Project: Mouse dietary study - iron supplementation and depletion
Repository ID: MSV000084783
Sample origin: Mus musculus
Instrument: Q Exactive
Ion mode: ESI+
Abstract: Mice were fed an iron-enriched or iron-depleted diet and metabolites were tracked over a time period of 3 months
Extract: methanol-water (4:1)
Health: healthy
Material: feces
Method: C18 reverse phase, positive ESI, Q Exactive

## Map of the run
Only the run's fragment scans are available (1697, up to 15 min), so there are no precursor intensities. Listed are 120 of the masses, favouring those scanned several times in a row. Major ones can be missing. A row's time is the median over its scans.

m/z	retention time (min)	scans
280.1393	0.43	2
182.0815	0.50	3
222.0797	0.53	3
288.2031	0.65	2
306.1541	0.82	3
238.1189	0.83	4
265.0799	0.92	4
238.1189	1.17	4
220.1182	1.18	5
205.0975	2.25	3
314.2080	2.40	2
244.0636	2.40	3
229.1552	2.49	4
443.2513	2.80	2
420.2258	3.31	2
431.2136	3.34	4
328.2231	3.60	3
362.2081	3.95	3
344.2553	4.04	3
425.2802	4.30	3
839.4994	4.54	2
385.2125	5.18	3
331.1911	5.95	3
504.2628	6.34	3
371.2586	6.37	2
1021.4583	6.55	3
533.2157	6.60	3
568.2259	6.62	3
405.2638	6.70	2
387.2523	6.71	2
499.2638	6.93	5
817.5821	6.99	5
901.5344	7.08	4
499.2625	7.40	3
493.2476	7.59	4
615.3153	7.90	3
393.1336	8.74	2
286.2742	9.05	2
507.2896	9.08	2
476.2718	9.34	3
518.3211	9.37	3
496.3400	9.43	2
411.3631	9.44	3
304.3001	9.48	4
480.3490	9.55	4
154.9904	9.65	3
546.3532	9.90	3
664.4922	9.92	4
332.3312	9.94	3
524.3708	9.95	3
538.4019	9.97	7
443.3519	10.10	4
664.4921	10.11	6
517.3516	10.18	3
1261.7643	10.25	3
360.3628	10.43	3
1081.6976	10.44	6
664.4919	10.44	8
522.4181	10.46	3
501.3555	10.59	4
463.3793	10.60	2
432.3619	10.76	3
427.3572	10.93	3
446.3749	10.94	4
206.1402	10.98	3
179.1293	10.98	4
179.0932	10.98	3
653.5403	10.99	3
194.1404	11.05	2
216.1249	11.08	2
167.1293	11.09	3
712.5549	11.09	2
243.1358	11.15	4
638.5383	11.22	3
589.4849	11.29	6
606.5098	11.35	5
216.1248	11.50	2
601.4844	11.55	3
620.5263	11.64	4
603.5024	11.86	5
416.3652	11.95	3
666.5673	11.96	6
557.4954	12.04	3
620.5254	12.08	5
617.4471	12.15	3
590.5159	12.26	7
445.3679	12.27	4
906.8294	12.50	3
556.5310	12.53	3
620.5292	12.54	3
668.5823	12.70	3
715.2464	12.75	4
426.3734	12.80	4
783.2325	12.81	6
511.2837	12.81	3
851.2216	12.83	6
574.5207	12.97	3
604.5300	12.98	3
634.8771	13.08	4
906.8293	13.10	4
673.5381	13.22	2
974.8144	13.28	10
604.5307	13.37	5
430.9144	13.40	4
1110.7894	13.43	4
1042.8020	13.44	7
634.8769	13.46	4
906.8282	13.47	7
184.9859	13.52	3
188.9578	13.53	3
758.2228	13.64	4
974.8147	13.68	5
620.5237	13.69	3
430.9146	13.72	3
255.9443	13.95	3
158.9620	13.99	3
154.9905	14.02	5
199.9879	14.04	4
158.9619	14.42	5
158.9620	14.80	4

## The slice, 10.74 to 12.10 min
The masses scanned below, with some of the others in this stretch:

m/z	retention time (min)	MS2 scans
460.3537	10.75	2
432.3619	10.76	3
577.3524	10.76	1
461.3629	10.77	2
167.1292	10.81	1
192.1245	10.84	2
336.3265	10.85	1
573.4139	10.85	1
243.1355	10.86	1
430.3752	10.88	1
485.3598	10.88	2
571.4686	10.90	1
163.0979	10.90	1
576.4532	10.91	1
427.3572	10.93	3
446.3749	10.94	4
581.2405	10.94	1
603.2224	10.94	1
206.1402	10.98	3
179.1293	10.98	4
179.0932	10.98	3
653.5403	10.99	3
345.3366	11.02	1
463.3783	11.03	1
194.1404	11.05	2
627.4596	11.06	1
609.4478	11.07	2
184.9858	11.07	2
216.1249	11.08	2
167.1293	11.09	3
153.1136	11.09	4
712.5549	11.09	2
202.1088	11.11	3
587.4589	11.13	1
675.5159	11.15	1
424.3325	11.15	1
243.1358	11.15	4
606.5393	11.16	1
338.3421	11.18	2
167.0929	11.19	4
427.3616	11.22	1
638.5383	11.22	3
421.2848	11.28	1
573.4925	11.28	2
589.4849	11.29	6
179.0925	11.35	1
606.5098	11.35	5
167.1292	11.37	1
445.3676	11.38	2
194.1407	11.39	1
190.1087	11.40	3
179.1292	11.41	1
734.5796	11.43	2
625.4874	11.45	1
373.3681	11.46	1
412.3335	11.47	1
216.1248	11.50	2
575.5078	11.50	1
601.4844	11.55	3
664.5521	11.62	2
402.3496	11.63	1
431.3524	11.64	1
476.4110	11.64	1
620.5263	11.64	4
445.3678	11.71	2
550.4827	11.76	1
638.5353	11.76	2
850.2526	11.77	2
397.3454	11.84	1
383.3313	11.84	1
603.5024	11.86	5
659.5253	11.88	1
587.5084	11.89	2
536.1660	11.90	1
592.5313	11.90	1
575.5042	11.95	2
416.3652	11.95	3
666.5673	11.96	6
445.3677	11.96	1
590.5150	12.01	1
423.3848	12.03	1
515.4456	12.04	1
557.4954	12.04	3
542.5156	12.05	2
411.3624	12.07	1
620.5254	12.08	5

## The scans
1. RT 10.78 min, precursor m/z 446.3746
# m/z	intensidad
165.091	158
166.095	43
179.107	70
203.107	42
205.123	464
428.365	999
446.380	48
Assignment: Formula only (level 4): C27H47N3O2, [M+H]+.

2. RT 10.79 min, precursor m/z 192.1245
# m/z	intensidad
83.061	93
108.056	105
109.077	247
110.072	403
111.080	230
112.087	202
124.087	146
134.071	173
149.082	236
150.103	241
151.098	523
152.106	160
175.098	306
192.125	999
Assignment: The ion is C9H14N5+.

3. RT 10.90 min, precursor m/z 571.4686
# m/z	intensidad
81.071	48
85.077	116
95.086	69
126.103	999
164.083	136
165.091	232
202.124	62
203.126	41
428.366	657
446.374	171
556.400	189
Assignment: Fragments with one fitting formula: 126.103 C6H12N3+, 95.086 C7H11+, 85.077 C4H9N2+. Formula: undetermined. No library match.

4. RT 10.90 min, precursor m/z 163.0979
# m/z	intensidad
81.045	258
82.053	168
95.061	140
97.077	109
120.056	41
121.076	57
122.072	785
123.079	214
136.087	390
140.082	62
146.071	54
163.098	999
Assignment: The ion is C8H11N4+.

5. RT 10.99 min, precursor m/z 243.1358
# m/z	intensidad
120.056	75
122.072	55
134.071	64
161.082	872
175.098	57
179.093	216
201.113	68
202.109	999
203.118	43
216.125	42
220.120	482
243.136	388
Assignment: The ion is C12H15N6+. Another ion of the same compound would help confirm this.

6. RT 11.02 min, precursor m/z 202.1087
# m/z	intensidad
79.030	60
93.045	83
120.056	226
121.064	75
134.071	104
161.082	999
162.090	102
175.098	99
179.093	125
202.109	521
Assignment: The ion is C10H12N5+.

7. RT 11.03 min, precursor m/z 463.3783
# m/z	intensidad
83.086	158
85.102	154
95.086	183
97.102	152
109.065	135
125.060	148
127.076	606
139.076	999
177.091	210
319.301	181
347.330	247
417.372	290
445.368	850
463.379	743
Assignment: The ion is C29H51O4+.

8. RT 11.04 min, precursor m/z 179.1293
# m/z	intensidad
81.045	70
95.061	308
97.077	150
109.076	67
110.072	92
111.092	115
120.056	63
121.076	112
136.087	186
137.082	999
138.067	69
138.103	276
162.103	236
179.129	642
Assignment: The ion is C9H15N4+.

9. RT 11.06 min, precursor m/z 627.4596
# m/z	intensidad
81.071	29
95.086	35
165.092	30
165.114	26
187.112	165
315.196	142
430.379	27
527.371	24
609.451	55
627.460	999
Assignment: Precursor loses H2O to 609.451. Best ion formula, uncertain: C37H64NaO6+. Another ion of the same compound would help confirm this.

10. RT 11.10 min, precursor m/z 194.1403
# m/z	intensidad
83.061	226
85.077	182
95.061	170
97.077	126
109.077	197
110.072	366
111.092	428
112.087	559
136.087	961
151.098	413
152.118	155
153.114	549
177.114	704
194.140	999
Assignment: The ion is C9H16N5+.

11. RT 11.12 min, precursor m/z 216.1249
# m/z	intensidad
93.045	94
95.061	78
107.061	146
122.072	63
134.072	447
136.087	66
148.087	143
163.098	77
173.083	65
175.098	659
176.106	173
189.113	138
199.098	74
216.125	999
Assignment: The ion is C11H14N5+.

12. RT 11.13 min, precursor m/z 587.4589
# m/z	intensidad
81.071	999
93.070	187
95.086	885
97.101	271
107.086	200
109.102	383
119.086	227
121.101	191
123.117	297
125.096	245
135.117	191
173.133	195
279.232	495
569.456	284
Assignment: Fragments with one fitting formula: 123.117 C9H15+, 109.102 C8H13+, 97.101 C7H13+, 95.086 C7H11+, 81.071 C6H9+. Candidate ion formulas, none certain: C39H59N2O2+, score 0.13; C37H64O3P+, score 0.09. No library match.

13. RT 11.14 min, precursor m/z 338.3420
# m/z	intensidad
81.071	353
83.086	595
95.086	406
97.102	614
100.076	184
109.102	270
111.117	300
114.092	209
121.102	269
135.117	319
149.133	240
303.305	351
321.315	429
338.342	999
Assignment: The ion is C22H44NO+. May be an in-source fragment.

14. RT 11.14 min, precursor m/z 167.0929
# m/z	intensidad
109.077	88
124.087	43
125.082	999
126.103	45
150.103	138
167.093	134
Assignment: C7H11N4O+; most likely C7H10N4O as [M+H]+. No structure assigned.
Structure candidates for C7H10N4O [M+H]+, most likely first: CC(=O)Nc1nc(C)nc(C)n1 (in silico) (6%); CC(=O)Nc1nnc(C)c(C)n1 (in silico) (5%); N-[6-(methylamino)pyrimidin-4-yl]acetamide, CNc1cc(NC(C)=O)ncn1 (4%); other (85%)

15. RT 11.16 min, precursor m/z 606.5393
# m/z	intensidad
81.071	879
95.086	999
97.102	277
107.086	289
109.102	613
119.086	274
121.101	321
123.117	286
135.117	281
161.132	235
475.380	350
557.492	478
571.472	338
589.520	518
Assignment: Fragments with one fitting formula: 121.101 C9H13+, 109.102 C8H13+, 107.086 C8H11+, 95.086 C7H11+, 81.071 C6H9+. Formula: undetermined. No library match.

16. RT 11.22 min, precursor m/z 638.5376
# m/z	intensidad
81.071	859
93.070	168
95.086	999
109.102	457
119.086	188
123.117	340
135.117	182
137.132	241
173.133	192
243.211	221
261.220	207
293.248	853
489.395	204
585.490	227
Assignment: C38H72NO6+; most likely C38H68O6 as [M+NH4]+. No structure assigned.

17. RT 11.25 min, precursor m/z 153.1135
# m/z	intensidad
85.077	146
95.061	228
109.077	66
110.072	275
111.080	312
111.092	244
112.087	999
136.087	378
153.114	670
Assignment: The ion is C7H13N4+.

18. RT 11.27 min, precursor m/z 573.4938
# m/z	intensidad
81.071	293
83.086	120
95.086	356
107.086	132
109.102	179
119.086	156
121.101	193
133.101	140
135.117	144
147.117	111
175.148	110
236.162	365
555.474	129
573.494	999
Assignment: Fragments with one fitting formula: 121.101 C9H13+, 119.086 C9H11+, 109.102 C8H13+, 95.086 C7H11+, 81.071 C6H9+. Formula: undetermined. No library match.

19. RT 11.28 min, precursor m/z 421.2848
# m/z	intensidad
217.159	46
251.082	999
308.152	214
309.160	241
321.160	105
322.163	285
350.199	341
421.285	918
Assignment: C27H37N2O2+; most likely C27H36N2O2 as [M+H]+. No structure assigned. Class: Anthracenes.
Structure candidates for C27H36N2O2 [M+H]+, most likely first: 1-(2-ethylhexylamino)-4-(pentylamino)anthracene-9,10-dione, CCCCCNc1ccc(NCC(CC)CCCC)c2c1C(=O)c1ccccc1C2=O (10%); CCCCCCCCNc1ccc(NCCCCC)c2c1C(=O)c1ccccc1C2=O (in silico) (9%); CCCCC(CC)CNc1ccc(NCCC(C)C)c2c1C(=O)c1ccccc1C2=O (9%); other (72%)

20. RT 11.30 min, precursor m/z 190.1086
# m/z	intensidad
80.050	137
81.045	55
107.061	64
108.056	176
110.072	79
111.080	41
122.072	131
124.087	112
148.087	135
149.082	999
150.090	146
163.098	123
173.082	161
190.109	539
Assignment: The ion is C9H12N5+.

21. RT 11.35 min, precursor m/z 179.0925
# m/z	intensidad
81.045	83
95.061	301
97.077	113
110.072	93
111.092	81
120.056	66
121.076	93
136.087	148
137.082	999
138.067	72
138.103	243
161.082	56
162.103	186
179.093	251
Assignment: The ion is C8H11N4O+.

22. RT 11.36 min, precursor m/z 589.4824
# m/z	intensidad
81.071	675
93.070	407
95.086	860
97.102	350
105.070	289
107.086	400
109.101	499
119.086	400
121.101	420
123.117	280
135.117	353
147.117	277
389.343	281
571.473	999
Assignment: Best ion formula, uncertain: C37H65O5+. Another ion of the same compound would help confirm this.

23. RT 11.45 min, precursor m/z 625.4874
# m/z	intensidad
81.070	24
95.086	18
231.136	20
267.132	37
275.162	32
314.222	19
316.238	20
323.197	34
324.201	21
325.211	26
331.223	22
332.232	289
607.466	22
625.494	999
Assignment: Fragments with one fitting formula: 95.086 C7H11+, 81.070 C6H9+. Formula: undetermined. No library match.

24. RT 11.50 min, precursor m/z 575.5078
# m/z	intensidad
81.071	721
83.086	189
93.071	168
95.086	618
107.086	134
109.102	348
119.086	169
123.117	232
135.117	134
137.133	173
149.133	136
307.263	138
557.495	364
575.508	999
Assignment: Fragments with one fitting formula: 123.117 C9H15+, 109.102 C8H13+, 95.086 C7H11+, 83.086 C6H11+, 81.071 C6H9+. Candidate ion formulas, none certain: C34H71O4S+, score 0.20. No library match.

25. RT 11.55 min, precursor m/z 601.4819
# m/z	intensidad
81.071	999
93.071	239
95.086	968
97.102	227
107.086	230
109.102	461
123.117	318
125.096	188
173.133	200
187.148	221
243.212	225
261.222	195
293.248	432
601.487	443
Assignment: Formula only (level 4): C38H64O5, [M+H]+.

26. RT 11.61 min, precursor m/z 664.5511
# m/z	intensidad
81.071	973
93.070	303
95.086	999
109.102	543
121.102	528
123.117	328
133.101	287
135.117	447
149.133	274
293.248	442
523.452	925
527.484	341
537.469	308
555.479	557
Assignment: C40H74NO6+; most likely C40H70O6 as [M+NH4]+. No structure assigned.

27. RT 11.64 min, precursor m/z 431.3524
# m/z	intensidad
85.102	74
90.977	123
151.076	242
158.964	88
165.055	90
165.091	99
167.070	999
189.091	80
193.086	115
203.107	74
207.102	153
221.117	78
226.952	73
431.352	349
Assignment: The ion is C28H47O3+.

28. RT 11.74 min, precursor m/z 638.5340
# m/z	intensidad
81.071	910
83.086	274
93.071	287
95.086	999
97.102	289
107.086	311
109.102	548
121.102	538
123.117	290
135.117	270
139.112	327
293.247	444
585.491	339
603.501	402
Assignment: C38H72NO6+; most likely C38H68O6 as [M+NH4]+. No structure assigned.

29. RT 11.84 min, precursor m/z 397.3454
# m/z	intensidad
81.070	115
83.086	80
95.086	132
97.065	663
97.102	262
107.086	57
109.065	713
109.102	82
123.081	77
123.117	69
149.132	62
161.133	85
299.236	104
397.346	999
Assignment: C28H45O+; most likely C28H44O as [M+H]+. No structure assigned.

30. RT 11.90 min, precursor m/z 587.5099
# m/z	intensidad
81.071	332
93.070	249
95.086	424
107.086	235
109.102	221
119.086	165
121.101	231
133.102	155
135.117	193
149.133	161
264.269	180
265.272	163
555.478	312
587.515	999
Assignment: Fragments with one fitting formula: 121.101 C9H13+, 107.086 C8H11+, 95.086 C7H11+, 93.070 C7H9+, 81.071 C6H9+. Formula: undetermined. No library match.

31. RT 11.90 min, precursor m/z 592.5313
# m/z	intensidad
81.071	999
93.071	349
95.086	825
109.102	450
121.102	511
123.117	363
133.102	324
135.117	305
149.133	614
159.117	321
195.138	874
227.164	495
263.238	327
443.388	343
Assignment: Fragments with one fitting formula: 149.133 C11H17+, 121.102 C9H13+, 109.102 C8H13+, 95.086 C7H11+, 81.071 C6H9+. Candidate ion formulas, none certain: C37H70NO4+, score 0.89. Top candidate: [M+NH4]+ of C37H66O4. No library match. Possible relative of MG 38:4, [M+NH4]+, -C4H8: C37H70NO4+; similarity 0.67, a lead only.

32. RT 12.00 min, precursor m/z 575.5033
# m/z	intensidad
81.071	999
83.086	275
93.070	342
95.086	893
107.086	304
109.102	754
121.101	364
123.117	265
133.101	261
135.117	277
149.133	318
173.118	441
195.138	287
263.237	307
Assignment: C37H67O4+; most likely C37H68O5 as [M+H-H2O]+. No structure assigned. This scan alone may not settle the call.

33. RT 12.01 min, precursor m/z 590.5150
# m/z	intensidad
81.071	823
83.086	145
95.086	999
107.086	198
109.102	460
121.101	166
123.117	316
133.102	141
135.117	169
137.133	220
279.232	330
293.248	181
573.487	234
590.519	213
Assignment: C37H68NO4+; most likely C37H64O4 as [M+NH4]+. No structure assigned. Class: Fatty Acyls.
Structure candidates for C37H64O4 [M+NH4]+, most likely first: octadeca-9,12-dienoyloxymethyl octadeca-9,12-dienoate, CCCCCC=CCC=CCCCCCCCC(=O)OCOC(=O)CCCCCCCC=CCC=CCCCCC (6%); CCCCCC=CCC=CCCCCCCCC(=O)OC(C=CCC=CCCCCCC)CCCCCCC(=O)O (4%); other (90%)

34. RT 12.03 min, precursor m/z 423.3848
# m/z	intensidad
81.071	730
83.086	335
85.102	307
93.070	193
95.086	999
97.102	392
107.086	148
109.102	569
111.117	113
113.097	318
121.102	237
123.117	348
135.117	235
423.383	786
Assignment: Tentatively the lipid MG 24:1 (C27H52O4, [M+H-H2O]+).

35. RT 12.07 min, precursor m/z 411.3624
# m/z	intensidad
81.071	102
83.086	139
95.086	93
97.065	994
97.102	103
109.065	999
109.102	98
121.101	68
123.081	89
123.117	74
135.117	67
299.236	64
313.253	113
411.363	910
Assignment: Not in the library, but it fragments like Brassicasterol (CC(C)C(C)C=CC(C)C1CCC2C3CC=C4CC(O)CCC4(C)C3CCC12C) offset by +12.0000 = +C. So [M+H]+ of C29H46O. The link is tentative.

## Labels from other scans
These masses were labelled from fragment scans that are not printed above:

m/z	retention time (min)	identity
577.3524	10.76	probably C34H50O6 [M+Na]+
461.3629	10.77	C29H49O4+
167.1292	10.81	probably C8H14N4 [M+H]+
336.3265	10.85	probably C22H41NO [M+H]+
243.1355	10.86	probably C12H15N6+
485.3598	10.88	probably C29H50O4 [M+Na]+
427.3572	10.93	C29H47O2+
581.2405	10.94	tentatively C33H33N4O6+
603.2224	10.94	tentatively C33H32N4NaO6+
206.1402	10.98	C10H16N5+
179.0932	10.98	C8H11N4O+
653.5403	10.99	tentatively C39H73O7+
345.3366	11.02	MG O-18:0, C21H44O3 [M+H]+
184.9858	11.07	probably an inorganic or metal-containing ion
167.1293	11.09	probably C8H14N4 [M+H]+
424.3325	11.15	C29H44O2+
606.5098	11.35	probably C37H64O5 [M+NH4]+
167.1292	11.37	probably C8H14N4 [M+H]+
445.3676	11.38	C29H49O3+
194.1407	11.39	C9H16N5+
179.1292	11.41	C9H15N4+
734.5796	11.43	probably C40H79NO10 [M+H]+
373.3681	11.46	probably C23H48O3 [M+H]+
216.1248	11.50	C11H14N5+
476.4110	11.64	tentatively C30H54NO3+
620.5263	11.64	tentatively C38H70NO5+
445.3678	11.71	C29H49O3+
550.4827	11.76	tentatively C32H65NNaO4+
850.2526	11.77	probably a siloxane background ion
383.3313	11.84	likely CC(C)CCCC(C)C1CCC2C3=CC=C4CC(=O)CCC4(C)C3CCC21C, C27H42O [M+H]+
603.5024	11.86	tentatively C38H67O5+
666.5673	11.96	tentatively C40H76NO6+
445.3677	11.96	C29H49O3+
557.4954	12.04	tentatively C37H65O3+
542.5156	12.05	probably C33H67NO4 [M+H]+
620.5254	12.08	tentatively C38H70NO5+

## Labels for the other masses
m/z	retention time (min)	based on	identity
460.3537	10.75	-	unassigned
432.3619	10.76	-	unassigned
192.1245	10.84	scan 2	C9H14N5+
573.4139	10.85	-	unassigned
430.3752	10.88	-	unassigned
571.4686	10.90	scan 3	unassigned
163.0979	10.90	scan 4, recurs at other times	C8H11N4+ (perhaps background, or a peak's tail)
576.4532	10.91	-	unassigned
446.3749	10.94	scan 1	probably C27H47N3O2 [M+H]+
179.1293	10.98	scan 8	C9H15N4+
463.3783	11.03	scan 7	C29H51O4+
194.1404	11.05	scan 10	C9H16N5+
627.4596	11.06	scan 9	tentatively C37H64NaO6+
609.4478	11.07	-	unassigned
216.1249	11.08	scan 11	C11H14N5+
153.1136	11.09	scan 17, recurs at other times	C7H13N4+ (perhaps background, or a peak's tail)
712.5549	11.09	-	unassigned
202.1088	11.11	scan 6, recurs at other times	C10H12N5+ (perhaps background, or a peak's tail)
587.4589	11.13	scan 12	unassigned
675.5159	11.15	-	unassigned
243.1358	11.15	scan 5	probably C12H15N6+
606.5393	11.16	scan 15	unassigned
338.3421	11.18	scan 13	C22H44NO+
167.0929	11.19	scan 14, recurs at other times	probably C7H10N4O [M+H]+ (perhaps background, or a peak's tail)
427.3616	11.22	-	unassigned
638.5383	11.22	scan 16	probably C38H68O6 [M+NH4]+
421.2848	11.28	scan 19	probably C27H36N2O2 [M+H]+
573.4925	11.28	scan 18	unassigned
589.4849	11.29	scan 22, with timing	probably [M+H]+ of the molecule that gives 606.5098 (C37H64O5)
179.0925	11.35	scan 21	C8H11N4O+
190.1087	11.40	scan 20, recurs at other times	C9H12N5+ (perhaps background, or a peak's tail)
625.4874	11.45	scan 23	unassigned
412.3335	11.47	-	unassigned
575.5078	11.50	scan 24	unassigned
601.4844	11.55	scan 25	probably C38H64O5 [M+H]+
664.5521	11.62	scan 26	probably C40H70O6 [M+NH4]+
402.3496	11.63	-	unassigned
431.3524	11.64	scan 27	C28H47O3+
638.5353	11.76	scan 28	probably C38H68O6 [M+NH4]+
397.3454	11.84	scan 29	probably C28H44O [M+H]+
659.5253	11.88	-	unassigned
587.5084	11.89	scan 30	unassigned
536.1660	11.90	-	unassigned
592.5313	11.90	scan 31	unassigned
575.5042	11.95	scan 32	probably C37H68O5 [M+H-H2O]+
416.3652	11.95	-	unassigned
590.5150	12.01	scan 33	probably C37H64O4 [M+NH4]+
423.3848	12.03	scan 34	tentatively MG 24:1, C27H52O4 [M+H-H2O]+
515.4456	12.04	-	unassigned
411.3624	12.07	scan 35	probably C29H46O [M+H]+

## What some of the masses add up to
- At 11.35 min, 2 masses probably come from one molecule, C37H64O5: 606.5098 [M+NH4]+ and 589.4849 [M+H]+.